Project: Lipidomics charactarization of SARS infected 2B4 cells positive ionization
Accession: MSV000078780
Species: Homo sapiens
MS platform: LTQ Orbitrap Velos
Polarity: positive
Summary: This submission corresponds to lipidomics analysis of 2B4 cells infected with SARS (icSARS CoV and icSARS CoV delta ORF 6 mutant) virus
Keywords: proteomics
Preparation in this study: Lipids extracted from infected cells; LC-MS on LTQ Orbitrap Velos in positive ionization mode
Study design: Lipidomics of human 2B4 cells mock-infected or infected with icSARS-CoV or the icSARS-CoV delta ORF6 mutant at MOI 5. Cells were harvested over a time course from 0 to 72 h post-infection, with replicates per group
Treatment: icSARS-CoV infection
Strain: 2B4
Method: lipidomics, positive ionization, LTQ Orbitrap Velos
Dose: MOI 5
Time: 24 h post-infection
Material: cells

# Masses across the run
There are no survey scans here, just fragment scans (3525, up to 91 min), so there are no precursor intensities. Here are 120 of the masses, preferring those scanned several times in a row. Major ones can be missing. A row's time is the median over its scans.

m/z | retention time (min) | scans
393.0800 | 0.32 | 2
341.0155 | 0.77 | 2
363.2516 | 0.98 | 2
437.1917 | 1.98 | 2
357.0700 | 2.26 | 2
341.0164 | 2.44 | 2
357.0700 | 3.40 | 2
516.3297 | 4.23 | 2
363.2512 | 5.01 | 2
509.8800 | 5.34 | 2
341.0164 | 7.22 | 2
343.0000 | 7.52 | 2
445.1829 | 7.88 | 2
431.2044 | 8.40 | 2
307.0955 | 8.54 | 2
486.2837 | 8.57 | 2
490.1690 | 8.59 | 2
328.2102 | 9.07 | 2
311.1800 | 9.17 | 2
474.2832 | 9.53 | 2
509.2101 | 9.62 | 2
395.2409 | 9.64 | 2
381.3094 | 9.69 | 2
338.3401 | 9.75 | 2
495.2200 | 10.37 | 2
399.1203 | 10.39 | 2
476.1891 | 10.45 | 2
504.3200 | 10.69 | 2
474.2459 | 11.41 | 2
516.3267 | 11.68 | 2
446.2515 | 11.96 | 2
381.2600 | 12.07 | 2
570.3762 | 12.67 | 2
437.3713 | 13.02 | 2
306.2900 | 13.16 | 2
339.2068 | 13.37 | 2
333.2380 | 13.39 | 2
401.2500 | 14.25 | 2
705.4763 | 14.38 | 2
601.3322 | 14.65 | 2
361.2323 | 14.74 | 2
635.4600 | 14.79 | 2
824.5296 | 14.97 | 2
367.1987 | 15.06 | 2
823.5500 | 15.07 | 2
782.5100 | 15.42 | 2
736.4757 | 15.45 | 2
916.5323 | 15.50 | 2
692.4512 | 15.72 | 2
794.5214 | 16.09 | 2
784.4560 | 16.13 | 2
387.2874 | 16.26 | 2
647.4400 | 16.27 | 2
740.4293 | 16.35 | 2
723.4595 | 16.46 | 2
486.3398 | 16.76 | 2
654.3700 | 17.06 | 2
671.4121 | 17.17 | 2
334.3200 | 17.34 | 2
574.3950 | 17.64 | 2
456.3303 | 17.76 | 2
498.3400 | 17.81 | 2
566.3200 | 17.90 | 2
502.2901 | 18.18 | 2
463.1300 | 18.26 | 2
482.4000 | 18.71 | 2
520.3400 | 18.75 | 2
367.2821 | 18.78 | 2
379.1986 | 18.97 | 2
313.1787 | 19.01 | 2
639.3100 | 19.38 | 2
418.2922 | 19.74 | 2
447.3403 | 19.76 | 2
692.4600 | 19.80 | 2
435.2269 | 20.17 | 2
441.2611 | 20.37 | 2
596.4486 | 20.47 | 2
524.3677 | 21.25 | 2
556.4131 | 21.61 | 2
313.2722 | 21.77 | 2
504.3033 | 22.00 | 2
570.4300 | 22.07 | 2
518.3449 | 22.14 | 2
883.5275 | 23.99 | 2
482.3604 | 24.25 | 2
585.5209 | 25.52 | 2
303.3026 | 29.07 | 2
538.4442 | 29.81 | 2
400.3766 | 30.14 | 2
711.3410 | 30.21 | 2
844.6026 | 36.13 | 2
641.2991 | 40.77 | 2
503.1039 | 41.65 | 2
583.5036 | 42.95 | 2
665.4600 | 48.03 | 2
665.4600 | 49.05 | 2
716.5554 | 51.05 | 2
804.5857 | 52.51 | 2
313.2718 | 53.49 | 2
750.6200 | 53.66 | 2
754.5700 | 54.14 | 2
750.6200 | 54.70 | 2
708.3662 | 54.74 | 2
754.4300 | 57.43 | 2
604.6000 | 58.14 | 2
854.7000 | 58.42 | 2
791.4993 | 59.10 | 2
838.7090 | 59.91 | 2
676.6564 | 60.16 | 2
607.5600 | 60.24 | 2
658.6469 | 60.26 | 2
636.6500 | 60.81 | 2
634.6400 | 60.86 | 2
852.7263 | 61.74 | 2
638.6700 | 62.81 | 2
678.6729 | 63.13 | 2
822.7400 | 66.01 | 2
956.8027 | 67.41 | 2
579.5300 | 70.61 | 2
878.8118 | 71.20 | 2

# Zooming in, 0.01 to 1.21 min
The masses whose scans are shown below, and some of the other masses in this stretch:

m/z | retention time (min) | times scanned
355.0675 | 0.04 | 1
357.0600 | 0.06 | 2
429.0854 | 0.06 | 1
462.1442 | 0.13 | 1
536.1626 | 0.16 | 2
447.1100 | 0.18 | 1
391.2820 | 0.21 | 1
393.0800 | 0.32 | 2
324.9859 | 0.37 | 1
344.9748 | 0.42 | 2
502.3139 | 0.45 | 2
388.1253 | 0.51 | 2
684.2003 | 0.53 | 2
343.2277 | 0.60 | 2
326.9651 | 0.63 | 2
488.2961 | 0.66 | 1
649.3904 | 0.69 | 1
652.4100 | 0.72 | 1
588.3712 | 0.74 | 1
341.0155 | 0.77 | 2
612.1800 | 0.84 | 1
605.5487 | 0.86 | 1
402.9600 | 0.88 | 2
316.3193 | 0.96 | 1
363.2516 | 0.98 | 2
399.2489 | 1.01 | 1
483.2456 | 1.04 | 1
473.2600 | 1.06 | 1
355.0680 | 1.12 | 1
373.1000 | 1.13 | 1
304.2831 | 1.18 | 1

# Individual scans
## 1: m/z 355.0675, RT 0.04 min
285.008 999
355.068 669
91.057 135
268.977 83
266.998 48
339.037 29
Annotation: Likely siloxane background ion. Estimated probability 0.95.

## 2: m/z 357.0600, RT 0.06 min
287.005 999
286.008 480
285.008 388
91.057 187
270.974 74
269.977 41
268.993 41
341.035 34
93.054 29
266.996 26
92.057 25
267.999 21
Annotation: Likely inorganic or metal-containing ion. A better scan would help confirm this. Estimated probability 0.78.

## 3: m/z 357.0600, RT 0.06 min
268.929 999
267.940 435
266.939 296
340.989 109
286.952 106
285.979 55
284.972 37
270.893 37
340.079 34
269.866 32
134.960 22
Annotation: Likely inorganic or metal-containing ion. Estimated probability 0.80.

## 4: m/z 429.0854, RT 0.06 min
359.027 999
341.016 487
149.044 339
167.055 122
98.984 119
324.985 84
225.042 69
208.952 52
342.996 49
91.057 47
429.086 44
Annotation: Likely siloxane background ion. Estimated probability 0.95.

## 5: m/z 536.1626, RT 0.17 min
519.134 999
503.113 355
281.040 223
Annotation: Likely siloxane background ion. A better scan would help confirm this. Estimated probability 0.93.

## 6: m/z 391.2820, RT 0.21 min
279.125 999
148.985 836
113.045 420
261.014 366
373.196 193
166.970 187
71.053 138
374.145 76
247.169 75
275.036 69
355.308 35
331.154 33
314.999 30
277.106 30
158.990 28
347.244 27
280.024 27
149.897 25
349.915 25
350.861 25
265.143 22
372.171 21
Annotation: Best ion formula, uncertain: C24H39O4+. Much of the strong signal is not assigned to this ion.

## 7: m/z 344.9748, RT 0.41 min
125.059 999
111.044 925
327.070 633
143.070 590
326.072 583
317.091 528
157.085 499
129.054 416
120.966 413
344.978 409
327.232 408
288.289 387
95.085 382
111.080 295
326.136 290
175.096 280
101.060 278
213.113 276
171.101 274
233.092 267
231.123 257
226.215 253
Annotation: Small ions: 143.070 C7H11O3+, 129.054 C6H9O3+, 125.059 C7H9O2+, 111.080 C7H11O+, 111.044 C6H7O2+, 101.060 C5H9O2+, 95.085 C7H11+.

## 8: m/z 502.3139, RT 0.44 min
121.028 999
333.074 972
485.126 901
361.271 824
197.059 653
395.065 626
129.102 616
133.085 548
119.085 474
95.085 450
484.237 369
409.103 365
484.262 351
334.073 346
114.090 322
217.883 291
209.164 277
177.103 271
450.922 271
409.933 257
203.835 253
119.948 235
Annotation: Best ion formula, uncertain: C29H44NO6+. A better scan would help confirm this.

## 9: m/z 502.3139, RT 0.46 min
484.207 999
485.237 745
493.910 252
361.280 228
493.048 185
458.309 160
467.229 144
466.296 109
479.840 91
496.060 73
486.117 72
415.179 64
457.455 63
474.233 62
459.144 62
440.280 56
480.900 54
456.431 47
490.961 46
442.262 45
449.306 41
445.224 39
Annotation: Best ion formula, uncertain: C29H44NO6+. A better scan would help confirm this. Much of the strong signal is not assigned to this ion.

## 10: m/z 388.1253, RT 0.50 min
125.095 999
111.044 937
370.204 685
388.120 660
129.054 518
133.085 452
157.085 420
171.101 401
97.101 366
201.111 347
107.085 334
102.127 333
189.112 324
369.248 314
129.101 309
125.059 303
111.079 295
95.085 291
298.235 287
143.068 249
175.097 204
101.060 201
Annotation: Small ions: 171.101 C9H15O3+, 133.085 C6H13O3+, 129.054 C6H9O3+, 125.095 C8H13O+, 125.059 C7H9O2+, 111.044 C6H7O2+, 107.085 C8H11+, 102.127 C6H16N+, 101.060 C5H9O2+, 97.101 C7H13+, 95.085 C7H11+. Commonly read as 133.085 (polyethylene glycol unit), though other structures fit.

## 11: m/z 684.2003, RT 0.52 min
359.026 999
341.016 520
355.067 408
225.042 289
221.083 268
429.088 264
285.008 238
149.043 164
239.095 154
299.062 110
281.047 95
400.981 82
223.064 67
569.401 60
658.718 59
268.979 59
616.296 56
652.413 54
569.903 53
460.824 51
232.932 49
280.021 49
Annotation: Likely siloxane background ion. Estimated probability 0.95.

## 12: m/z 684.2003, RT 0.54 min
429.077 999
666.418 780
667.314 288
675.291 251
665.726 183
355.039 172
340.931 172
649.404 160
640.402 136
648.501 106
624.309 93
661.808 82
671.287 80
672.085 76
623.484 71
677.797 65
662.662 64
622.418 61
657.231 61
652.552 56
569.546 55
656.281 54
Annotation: Likely siloxane background ion. A better scan would help confirm this. Estimated probability 0.93.

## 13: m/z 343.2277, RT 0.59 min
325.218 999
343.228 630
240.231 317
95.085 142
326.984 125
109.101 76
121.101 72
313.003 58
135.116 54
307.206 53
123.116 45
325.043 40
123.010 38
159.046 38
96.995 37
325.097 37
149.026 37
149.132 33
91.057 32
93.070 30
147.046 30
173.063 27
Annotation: Losses from the precursor: H2O to 325.218. Small ions: 135.116 C10H15+, 121.101 C9H13+, 109.101 C8H13+, 95.085 C7H11+.

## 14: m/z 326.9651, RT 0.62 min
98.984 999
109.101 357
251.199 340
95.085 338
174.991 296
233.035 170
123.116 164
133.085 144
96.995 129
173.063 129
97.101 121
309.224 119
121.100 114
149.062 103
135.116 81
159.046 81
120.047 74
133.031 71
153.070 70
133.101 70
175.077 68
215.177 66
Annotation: Small ions: 123.116 C9H15+, 121.100 C9H13+, 109.101 C8H13+, 97.101 C7H13+, 95.085 C7H11+.

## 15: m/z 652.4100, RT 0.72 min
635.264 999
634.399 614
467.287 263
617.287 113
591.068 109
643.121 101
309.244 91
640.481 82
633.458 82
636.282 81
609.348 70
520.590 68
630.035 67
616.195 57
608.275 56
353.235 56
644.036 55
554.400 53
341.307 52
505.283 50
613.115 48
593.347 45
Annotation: Best ion formula, uncertain: C28H62NO15+. A better scan would help confirm this.

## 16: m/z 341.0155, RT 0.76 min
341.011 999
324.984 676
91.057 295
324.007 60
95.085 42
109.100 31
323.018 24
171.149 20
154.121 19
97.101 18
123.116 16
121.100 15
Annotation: Candidate ion formulas, none certain: C10H13O11S+, score 0.16; C14H14ClN2O2S2+, score 0.12. Small ions: 95.085 C7H11+.

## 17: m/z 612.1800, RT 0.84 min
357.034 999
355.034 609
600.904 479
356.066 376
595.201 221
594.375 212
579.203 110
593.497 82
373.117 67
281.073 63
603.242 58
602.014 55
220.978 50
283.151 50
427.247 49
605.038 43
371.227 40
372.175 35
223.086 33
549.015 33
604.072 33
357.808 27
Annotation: Likely siloxane background ion. A better scan would help confirm this. Estimated probability 0.88.

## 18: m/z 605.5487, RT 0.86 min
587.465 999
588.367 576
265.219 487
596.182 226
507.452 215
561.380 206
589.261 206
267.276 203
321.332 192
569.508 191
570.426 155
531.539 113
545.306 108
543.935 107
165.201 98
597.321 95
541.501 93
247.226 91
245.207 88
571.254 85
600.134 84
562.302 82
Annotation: Best ion formula, uncertain: C39H73O4+. A better scan would help confirm this. Much of the strong signal is not assigned to this ion.

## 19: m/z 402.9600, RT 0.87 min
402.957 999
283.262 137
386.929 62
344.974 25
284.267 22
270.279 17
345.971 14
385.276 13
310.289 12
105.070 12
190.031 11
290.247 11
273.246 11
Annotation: Likely inorganic or metal-containing ion. A better scan would help confirm this. Estimated probability 0.75.

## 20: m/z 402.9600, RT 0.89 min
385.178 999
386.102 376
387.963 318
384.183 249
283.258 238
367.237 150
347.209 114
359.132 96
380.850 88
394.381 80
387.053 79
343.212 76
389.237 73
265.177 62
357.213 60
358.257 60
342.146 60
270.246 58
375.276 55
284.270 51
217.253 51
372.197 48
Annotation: Likely inorganic or metal-containing ion. A better scan would help confirm this. Estimated probability 0.67.

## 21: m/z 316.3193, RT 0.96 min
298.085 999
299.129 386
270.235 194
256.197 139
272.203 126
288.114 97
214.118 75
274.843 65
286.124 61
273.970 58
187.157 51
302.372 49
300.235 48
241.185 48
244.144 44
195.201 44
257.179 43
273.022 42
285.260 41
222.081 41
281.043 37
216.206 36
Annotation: Best ion formula, uncertain: C19H42NO2+. Much of the strong signal is not assigned to this ion.

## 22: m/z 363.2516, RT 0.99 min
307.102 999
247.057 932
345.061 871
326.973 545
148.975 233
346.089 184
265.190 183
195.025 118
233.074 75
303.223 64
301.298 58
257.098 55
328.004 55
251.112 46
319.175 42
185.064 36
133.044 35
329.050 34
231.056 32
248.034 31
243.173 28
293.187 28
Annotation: Best ion formula, uncertain: C22H35O4+. A better scan would help confirm this. Much of the strong signal is not assigned to this ion.

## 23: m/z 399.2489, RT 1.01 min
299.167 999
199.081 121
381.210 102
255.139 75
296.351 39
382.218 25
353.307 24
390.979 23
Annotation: Composition C18H40O7P+; not identified further. A better scan would help confirm this. Much of the strong signal is not assigned to this ion.

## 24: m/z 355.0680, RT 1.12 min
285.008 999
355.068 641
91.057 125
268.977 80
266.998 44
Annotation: Likely siloxane background ion. Estimated probability 0.95.

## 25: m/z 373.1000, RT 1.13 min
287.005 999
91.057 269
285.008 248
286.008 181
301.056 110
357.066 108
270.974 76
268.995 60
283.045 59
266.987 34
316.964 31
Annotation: Candidate ion formulas, none certain: C10H21N4O9S+, score 0.09.

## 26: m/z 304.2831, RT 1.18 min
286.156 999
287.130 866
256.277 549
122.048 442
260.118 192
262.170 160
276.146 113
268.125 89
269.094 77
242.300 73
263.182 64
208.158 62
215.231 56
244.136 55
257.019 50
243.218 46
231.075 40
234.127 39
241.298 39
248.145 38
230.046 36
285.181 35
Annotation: Composition C17H38NO3+; not identified further. A better scan would help confirm this. Much of the strong signal is not assigned to this ion.

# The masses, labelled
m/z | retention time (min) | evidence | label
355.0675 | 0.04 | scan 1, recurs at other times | probably a siloxane background ion (perhaps background, or a peak's tail)
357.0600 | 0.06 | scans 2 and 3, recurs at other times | probably an inorganic or metal-containing ion (perhaps background, or a peak's tail)
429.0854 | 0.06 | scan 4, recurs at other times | probably a siloxane background ion (perhaps background, or a peak's tail)
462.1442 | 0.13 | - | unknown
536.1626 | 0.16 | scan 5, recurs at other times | probably a siloxane background ion (perhaps background, or a peak's tail)
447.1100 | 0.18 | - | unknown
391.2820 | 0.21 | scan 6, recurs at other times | tentatively C24H39O4+ (the spectrum may be mixed) (perhaps background, or a peak's tail)
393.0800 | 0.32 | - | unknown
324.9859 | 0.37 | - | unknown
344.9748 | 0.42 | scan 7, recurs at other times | unknown (perhaps background, or a peak's tail)
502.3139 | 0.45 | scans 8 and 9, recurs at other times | tentatively C29H44NO6+ (perhaps background, or a peak's tail)
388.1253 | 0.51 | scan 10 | unknown
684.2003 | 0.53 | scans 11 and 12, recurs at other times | probably a siloxane background ion (perhaps background, or a peak's tail)
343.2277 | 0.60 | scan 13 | unknown
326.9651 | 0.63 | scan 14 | unknown
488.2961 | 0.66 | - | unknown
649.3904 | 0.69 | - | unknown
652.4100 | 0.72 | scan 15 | tentatively C28H62NO15+
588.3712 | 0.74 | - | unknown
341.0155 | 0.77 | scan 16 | unknown
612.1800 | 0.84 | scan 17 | probably a siloxane background ion
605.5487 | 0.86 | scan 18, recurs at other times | tentatively C39H73O4+ (the spectrum may be mixed) (perhaps background, or a peak's tail)
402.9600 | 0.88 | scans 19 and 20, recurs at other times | probably an inorganic or metal-containing ion (perhaps background, or a peak's tail)
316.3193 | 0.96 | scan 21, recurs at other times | tentatively C19H42NO2+ (the spectrum may be mixed) (perhaps background, or a peak's tail)
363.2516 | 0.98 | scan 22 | tentatively C22H35O4+ (the spectrum may be mixed)
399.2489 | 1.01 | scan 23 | probably C18H40O7P+ (the spectrum may be mixed)
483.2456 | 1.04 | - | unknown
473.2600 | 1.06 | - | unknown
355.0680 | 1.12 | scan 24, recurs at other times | probably a siloxane background ion (perhaps background, or a peak's tail)
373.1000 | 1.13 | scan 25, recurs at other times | unknown (perhaps background, or a peak's tail)
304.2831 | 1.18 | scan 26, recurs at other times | probably C17H38NO3+ (the spectrum may be mixed) (perhaps background, or a peak's tail)